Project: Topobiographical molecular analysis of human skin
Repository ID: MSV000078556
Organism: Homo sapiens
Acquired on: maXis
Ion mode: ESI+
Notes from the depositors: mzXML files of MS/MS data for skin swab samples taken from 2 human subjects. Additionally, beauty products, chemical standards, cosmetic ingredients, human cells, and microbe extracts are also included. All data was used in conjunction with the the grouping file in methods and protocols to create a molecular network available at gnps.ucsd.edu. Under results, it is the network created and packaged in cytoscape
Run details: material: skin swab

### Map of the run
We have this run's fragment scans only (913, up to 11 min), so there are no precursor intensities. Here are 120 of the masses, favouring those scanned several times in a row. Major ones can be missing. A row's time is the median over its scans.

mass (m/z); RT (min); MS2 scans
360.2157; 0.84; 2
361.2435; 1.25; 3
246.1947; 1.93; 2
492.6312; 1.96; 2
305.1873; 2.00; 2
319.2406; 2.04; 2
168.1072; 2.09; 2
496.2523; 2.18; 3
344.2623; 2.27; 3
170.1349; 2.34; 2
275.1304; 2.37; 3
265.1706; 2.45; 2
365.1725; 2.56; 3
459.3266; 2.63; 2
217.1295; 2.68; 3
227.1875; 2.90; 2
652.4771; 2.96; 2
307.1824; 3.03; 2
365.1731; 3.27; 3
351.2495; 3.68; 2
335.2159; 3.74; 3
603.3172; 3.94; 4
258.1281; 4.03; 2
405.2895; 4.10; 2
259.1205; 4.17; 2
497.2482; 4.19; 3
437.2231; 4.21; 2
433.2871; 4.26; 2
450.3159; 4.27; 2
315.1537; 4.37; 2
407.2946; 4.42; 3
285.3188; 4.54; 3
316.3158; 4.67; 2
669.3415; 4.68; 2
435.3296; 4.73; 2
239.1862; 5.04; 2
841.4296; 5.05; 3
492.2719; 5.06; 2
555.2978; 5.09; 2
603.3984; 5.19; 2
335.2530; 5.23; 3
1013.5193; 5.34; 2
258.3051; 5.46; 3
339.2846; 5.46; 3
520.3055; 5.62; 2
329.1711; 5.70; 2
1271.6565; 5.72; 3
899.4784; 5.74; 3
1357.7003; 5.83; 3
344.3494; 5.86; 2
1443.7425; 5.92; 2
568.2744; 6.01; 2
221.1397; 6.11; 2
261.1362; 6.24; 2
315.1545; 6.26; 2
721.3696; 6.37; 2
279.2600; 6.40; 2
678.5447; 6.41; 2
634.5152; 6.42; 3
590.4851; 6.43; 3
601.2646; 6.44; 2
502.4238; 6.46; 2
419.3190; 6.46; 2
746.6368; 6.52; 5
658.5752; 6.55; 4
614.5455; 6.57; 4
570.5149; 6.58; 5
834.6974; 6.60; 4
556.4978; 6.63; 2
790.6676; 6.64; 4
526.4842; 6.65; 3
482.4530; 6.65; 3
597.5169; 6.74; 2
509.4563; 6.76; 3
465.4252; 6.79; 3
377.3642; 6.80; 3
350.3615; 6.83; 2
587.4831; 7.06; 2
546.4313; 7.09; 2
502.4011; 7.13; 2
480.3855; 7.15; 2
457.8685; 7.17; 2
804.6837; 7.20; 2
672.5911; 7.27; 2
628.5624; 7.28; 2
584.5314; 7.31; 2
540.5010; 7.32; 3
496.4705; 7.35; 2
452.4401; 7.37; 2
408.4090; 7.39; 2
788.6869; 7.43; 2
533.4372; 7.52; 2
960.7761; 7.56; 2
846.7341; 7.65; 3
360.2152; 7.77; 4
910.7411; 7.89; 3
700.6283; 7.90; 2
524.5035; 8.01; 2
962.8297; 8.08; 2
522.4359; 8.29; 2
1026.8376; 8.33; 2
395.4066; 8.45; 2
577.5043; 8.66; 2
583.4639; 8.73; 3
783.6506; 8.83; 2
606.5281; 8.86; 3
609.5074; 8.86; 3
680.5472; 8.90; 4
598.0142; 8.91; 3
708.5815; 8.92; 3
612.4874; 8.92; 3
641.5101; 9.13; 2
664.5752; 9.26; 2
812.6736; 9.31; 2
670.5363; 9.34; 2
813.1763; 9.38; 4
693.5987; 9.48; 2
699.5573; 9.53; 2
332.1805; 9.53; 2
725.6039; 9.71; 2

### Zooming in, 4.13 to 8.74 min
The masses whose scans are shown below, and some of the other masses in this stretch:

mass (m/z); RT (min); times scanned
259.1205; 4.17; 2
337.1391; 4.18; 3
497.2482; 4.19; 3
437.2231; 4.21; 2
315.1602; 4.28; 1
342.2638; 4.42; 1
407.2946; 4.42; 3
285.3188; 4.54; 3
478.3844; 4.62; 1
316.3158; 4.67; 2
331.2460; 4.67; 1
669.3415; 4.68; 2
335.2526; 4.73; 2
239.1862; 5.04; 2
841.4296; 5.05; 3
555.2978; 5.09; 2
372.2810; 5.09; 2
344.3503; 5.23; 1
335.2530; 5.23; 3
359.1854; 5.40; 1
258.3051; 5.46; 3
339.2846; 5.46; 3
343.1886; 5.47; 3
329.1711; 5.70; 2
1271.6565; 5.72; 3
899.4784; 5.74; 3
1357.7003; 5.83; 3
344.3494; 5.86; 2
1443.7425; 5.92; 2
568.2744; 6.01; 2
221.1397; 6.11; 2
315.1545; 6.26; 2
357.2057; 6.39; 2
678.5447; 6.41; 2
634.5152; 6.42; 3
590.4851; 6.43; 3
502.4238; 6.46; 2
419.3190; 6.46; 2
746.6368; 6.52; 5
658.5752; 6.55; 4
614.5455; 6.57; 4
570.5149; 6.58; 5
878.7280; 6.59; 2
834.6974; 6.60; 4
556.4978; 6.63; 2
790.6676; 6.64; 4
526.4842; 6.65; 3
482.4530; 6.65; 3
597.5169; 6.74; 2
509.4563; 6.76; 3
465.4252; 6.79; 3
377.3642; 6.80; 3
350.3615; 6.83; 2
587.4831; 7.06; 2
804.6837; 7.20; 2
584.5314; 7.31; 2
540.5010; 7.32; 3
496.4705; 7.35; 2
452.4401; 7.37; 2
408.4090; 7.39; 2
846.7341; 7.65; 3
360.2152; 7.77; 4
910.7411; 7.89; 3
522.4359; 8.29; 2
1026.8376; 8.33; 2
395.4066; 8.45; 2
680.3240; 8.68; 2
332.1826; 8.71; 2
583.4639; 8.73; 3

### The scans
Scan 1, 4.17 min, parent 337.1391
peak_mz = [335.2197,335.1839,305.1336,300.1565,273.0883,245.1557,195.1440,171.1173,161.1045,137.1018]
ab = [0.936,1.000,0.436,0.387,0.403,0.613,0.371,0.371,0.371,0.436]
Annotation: Tentative composition C19H22NaO4+. This ion alone may not settle the call.

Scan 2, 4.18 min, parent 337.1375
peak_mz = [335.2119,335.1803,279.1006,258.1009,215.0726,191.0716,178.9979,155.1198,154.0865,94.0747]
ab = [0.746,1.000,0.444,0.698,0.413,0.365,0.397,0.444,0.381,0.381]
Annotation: Tentative composition C19H22NaO4+. This ion alone may not settle the call.

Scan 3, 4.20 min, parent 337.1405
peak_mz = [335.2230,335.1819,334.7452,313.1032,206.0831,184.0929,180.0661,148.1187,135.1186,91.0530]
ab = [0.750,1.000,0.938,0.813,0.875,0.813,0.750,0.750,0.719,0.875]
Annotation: Tentative composition C19H22NaO4+. This ion alone may not settle the call.

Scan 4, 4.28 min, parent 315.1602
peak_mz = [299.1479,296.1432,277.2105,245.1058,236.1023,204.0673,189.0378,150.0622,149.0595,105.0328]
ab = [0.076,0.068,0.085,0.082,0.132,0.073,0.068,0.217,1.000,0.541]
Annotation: C19H23O4+; most likely C19H22O4 as [M+H]+. No structure assigned. Confidence 0.77.
Peaks:
149.0595 C9H9O2+ (loss of C10H14O2)
105.0328 C7H5O+

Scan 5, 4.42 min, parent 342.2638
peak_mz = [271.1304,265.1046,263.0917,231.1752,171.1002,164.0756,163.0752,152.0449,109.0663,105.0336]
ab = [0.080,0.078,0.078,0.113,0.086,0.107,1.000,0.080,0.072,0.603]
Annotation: Tentative composition C19H36NO4+. Confidence 0.82.
Peaks:
231.1752 C16H23O+
171.1002 C9H15O3+ (loss of C10H21NO)
163.0752 C10H11O2+
105.0336 C7H5O+
Candidates for C19H32O4 [M+NH4]+, with the chance of each:
1-(4-hydroxy-3-methoxyphenyl)dodecane-3,5-diol, CCCCCCCC(O)CC(O)CCc1ccc(O)c(OC)c1: 0.11
something else: 0.89

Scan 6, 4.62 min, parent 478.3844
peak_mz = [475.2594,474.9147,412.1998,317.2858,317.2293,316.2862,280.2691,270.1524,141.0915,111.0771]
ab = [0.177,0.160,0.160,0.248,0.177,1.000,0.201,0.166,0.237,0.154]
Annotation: Tentative composition C29H52NO4+. A better scan would help confirm this.

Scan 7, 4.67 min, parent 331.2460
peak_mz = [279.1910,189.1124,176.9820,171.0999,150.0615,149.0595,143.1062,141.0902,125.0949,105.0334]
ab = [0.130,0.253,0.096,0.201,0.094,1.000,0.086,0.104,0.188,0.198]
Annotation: Tentatively 9-(9-hydroxynonoxy)-9-oxononanoic acid, O=C(O)CCCCCCCC(=O)OCCCCCCCCCO (C18H34O5, [M+H]+). A better scan would help confirm this. Confidence 0.53.
Peaks:
279.1910 C17H27O3+
189.1124 C9H17O4+ (loss of C9H18O)
171.0999 C9H15O3+ (loss of C9H20O2)
149.0595 C9H9O2+
143.1062 C8H15O2+ (loss of C10H20O3)
141.0902 C8H13O2+ (loss of C10H22O3)
125.0949 C8H13O+
105.0334 C7H5O+
Candidates for C18H34O5 [M+H]+, with the chance of each:
9-(9-hydroxynonoxy)-9-oxononanoic acid, O=C(O)CCCCCCCC(=O)OCCCCCCCCCO: 0.53
something else: 0.47

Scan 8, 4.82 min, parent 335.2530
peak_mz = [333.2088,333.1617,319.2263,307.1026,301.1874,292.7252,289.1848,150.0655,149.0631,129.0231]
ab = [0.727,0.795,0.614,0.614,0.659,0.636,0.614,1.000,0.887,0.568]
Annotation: Tentative composition C19H36NaO3+. This ion alone may not settle the call.

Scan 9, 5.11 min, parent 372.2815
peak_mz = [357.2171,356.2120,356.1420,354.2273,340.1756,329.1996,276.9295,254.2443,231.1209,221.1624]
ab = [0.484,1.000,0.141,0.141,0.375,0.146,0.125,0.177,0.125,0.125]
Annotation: Tentative composition C19H38N3O4+. A better scan would help confirm this.

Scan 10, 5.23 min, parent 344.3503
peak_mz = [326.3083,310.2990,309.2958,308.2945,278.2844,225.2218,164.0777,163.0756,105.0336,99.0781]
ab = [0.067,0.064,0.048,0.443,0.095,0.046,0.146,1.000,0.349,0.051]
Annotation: Tentative composition C21H46NO2+. A better scan would help confirm this.

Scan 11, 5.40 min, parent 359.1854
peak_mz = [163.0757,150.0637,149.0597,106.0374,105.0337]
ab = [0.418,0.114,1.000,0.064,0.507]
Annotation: Tentative composition C21H27O5+. A better scan would help confirm this. Confidence 0.86.
Peaks:
163.0757 C10H11O2+ (loss of C11H16O3)
149.0597 C9H9O2+
105.0337 C7H5O+

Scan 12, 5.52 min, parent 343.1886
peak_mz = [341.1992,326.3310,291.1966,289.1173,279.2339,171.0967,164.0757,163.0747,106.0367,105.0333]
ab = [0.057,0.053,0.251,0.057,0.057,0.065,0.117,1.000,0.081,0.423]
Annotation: Tentative composition C21H27O4+. A better scan would help confirm this. Confidence 0.64.
Peaks:
163.0747 C10H11O2+ (loss of C11H16O2)
105.0333 C7H5O+

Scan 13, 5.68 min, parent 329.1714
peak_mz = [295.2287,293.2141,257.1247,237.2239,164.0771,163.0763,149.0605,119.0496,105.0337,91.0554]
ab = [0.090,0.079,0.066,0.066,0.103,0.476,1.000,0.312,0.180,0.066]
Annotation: Tentative composition C20H25O4+. A better scan would help confirm this. Confidence 0.77.
Peaks:
163.0763 C10H11O2+ (loss of C10H14O2)
149.0605 C9H9O2+ (loss of C11H16O2)
119.0496 C8H7O+
105.0337 C7H5O+
91.0554 C7H7+

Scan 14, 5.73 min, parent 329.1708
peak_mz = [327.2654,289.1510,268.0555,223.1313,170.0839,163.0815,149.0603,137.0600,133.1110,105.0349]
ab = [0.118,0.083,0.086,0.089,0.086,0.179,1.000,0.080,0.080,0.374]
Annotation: Tentative composition C20H25O4+. A better scan would help confirm this. Confidence 0.86.
Peaks:
223.1313 C13H19O3+ (loss of C7H6O)
149.0603 C9H9O2+ (loss of C11H16O2)
137.0600 C8H9O2+ (loss of C12H16O2)

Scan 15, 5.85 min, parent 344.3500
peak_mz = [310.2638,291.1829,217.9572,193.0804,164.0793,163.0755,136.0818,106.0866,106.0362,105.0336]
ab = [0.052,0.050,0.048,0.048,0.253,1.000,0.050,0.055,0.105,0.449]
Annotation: Tentative composition C21H46NO2+. A better scan would help confirm this.

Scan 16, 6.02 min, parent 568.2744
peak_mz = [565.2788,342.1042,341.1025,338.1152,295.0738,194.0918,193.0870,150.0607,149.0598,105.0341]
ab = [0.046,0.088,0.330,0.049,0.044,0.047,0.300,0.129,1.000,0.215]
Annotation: Tentative composition C28H42NO11+. Confidence 0.56.
Peaks:
341.1025 C12H21O11+
295.0738 C21H11O2+
149.0598 C9H9O2+
105.0341 C7H5O+

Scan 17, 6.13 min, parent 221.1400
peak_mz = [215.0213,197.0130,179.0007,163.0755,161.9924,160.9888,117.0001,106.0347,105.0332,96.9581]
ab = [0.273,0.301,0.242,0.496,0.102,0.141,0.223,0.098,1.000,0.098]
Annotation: Tentative composition C10H21O5+. May be an in-source fragment. Some main peaks are unassigned, so the spectrum may be mixed.

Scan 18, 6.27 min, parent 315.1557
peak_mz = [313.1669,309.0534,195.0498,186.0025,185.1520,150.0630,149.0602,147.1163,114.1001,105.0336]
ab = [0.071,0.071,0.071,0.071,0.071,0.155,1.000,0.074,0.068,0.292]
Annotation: Tentative composition C19H23O4+. A better scan would help confirm this. Confidence 0.69.
Peaks:
149.0602 C9H9O2+ (loss of C10H14O2)
147.1163 C11H15+ (loss of C8H8O4)
105.0336 C7H5O+

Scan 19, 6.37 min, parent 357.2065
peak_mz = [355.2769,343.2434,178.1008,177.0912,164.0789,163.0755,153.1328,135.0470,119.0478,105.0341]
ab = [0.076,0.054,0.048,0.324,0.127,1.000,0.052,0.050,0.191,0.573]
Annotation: C22H29O4+; most likely C22H28O4 as [M+H]+. No structure assigned. Confidence 0.74.
Peaks:
177.0912 C11H13O2+ (loss of C11H16O2)
163.0755 C10H11O2+ (loss of C12H18O2)
119.0478 C8H7O+
105.0341 C7H5O+

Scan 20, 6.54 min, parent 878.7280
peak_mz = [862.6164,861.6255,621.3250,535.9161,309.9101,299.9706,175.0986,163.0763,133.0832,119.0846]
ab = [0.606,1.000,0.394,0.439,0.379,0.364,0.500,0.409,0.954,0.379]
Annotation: Tentative composition C56H96NO6+.

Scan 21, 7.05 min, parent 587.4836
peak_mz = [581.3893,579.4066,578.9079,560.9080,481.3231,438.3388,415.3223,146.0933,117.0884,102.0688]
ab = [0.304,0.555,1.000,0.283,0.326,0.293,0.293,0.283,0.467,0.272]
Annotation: Tentative composition C34H67O7+. A better scan would help confirm this.

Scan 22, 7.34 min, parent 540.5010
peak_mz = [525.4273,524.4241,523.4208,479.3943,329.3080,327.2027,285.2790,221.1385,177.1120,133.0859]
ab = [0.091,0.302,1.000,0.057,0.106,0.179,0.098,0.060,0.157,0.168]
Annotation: Tentative composition C33H66NO4+. Some main peaks are unassigned, so the spectrum may be mixed.

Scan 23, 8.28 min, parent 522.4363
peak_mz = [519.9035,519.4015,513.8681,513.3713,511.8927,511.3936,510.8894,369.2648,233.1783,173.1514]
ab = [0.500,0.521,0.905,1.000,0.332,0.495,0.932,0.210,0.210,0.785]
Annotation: Composition C28H60NO7+; not identified further. A better scan would help confirm this. Some main peaks are unassigned, so the spectrum may be mixed.

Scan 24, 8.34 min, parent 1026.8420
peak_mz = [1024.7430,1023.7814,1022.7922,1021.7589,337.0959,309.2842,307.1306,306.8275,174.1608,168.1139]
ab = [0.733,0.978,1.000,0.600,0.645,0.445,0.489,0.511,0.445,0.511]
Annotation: Tentative composition C67H112NO6+. A better scan would help confirm this.

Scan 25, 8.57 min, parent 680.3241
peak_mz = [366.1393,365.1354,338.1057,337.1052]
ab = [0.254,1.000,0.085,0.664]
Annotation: Tentative composition C32H51NNaO13+. This ion alone may not settle the call. Confidence 0.59.

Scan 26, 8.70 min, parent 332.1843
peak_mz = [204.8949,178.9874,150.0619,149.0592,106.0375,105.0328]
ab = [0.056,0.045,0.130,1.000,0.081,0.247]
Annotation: Tentative composition C19H26NO4+. A better scan would help confirm this. Confidence 0.70.
Peaks:
149.0592 C9H9O2+ (loss of C10H17NO2)
105.0328 C7H5O+

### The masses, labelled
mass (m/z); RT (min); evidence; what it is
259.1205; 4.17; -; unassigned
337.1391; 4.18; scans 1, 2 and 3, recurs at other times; tentatively C19H22NaO4+ (perhaps background, or a peak's tail)
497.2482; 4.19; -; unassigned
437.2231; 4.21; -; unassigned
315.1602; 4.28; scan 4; probably C19H22O4 [M+H]+
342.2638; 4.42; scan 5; tentatively C19H36NO4+
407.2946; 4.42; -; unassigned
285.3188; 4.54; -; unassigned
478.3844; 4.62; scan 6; tentatively C29H52NO4+
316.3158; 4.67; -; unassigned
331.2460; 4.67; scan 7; tentatively 9-(9-hydroxynonoxy)-9-oxononanoic acid, C18H34O5 [M+H]+
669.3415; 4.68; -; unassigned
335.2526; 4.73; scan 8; tentatively C19H36NaO3+
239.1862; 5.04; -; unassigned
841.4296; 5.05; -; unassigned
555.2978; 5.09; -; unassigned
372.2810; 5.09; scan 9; tentatively C19H38N3O4+
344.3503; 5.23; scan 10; tentatively C21H46NO2+
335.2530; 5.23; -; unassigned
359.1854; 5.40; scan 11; tentatively C21H27O5+
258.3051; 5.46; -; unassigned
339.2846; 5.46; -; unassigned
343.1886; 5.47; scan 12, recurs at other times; tentatively C21H27O4+ (perhaps background, or a peak's tail)
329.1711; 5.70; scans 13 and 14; tentatively C20H25O4+
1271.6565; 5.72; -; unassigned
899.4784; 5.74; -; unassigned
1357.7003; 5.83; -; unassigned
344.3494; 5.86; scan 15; tentatively C21H46NO2+
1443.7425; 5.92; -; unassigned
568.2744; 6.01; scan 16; tentatively C28H42NO11+
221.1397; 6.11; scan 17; tentatively C10H21O5+ (the spectrum may be mixed)
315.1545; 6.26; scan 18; tentatively C19H23O4+
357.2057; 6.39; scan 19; probably C22H28O4 [M+H]+
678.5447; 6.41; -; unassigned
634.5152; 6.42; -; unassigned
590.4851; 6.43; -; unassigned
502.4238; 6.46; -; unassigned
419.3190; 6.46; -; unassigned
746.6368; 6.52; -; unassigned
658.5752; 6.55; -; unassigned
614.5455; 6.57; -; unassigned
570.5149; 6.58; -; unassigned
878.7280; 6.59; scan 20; tentatively C56H96NO6+
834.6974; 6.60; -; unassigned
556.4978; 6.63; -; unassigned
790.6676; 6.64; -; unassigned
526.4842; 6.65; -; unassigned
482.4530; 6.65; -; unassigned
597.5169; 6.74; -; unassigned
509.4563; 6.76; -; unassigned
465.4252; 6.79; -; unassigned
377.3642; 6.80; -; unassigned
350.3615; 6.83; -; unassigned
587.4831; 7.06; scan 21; tentatively C34H67O7+, in a PEG-type series, so probably a contaminant
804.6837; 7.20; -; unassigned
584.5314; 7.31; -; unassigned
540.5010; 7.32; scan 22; tentatively C33H66NO4+ (the spectrum may be mixed)
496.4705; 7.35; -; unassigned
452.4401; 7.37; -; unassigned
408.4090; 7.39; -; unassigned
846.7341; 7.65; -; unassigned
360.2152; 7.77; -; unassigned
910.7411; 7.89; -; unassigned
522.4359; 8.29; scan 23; probably C28H60NO7+ (the spectrum may be mixed)
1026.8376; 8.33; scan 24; tentatively C67H112NO6+
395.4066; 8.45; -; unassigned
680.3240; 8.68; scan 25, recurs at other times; tentatively C32H51NNaO13+ (perhaps background, or a peak's tail)
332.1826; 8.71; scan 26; tentatively C19H26NO4+
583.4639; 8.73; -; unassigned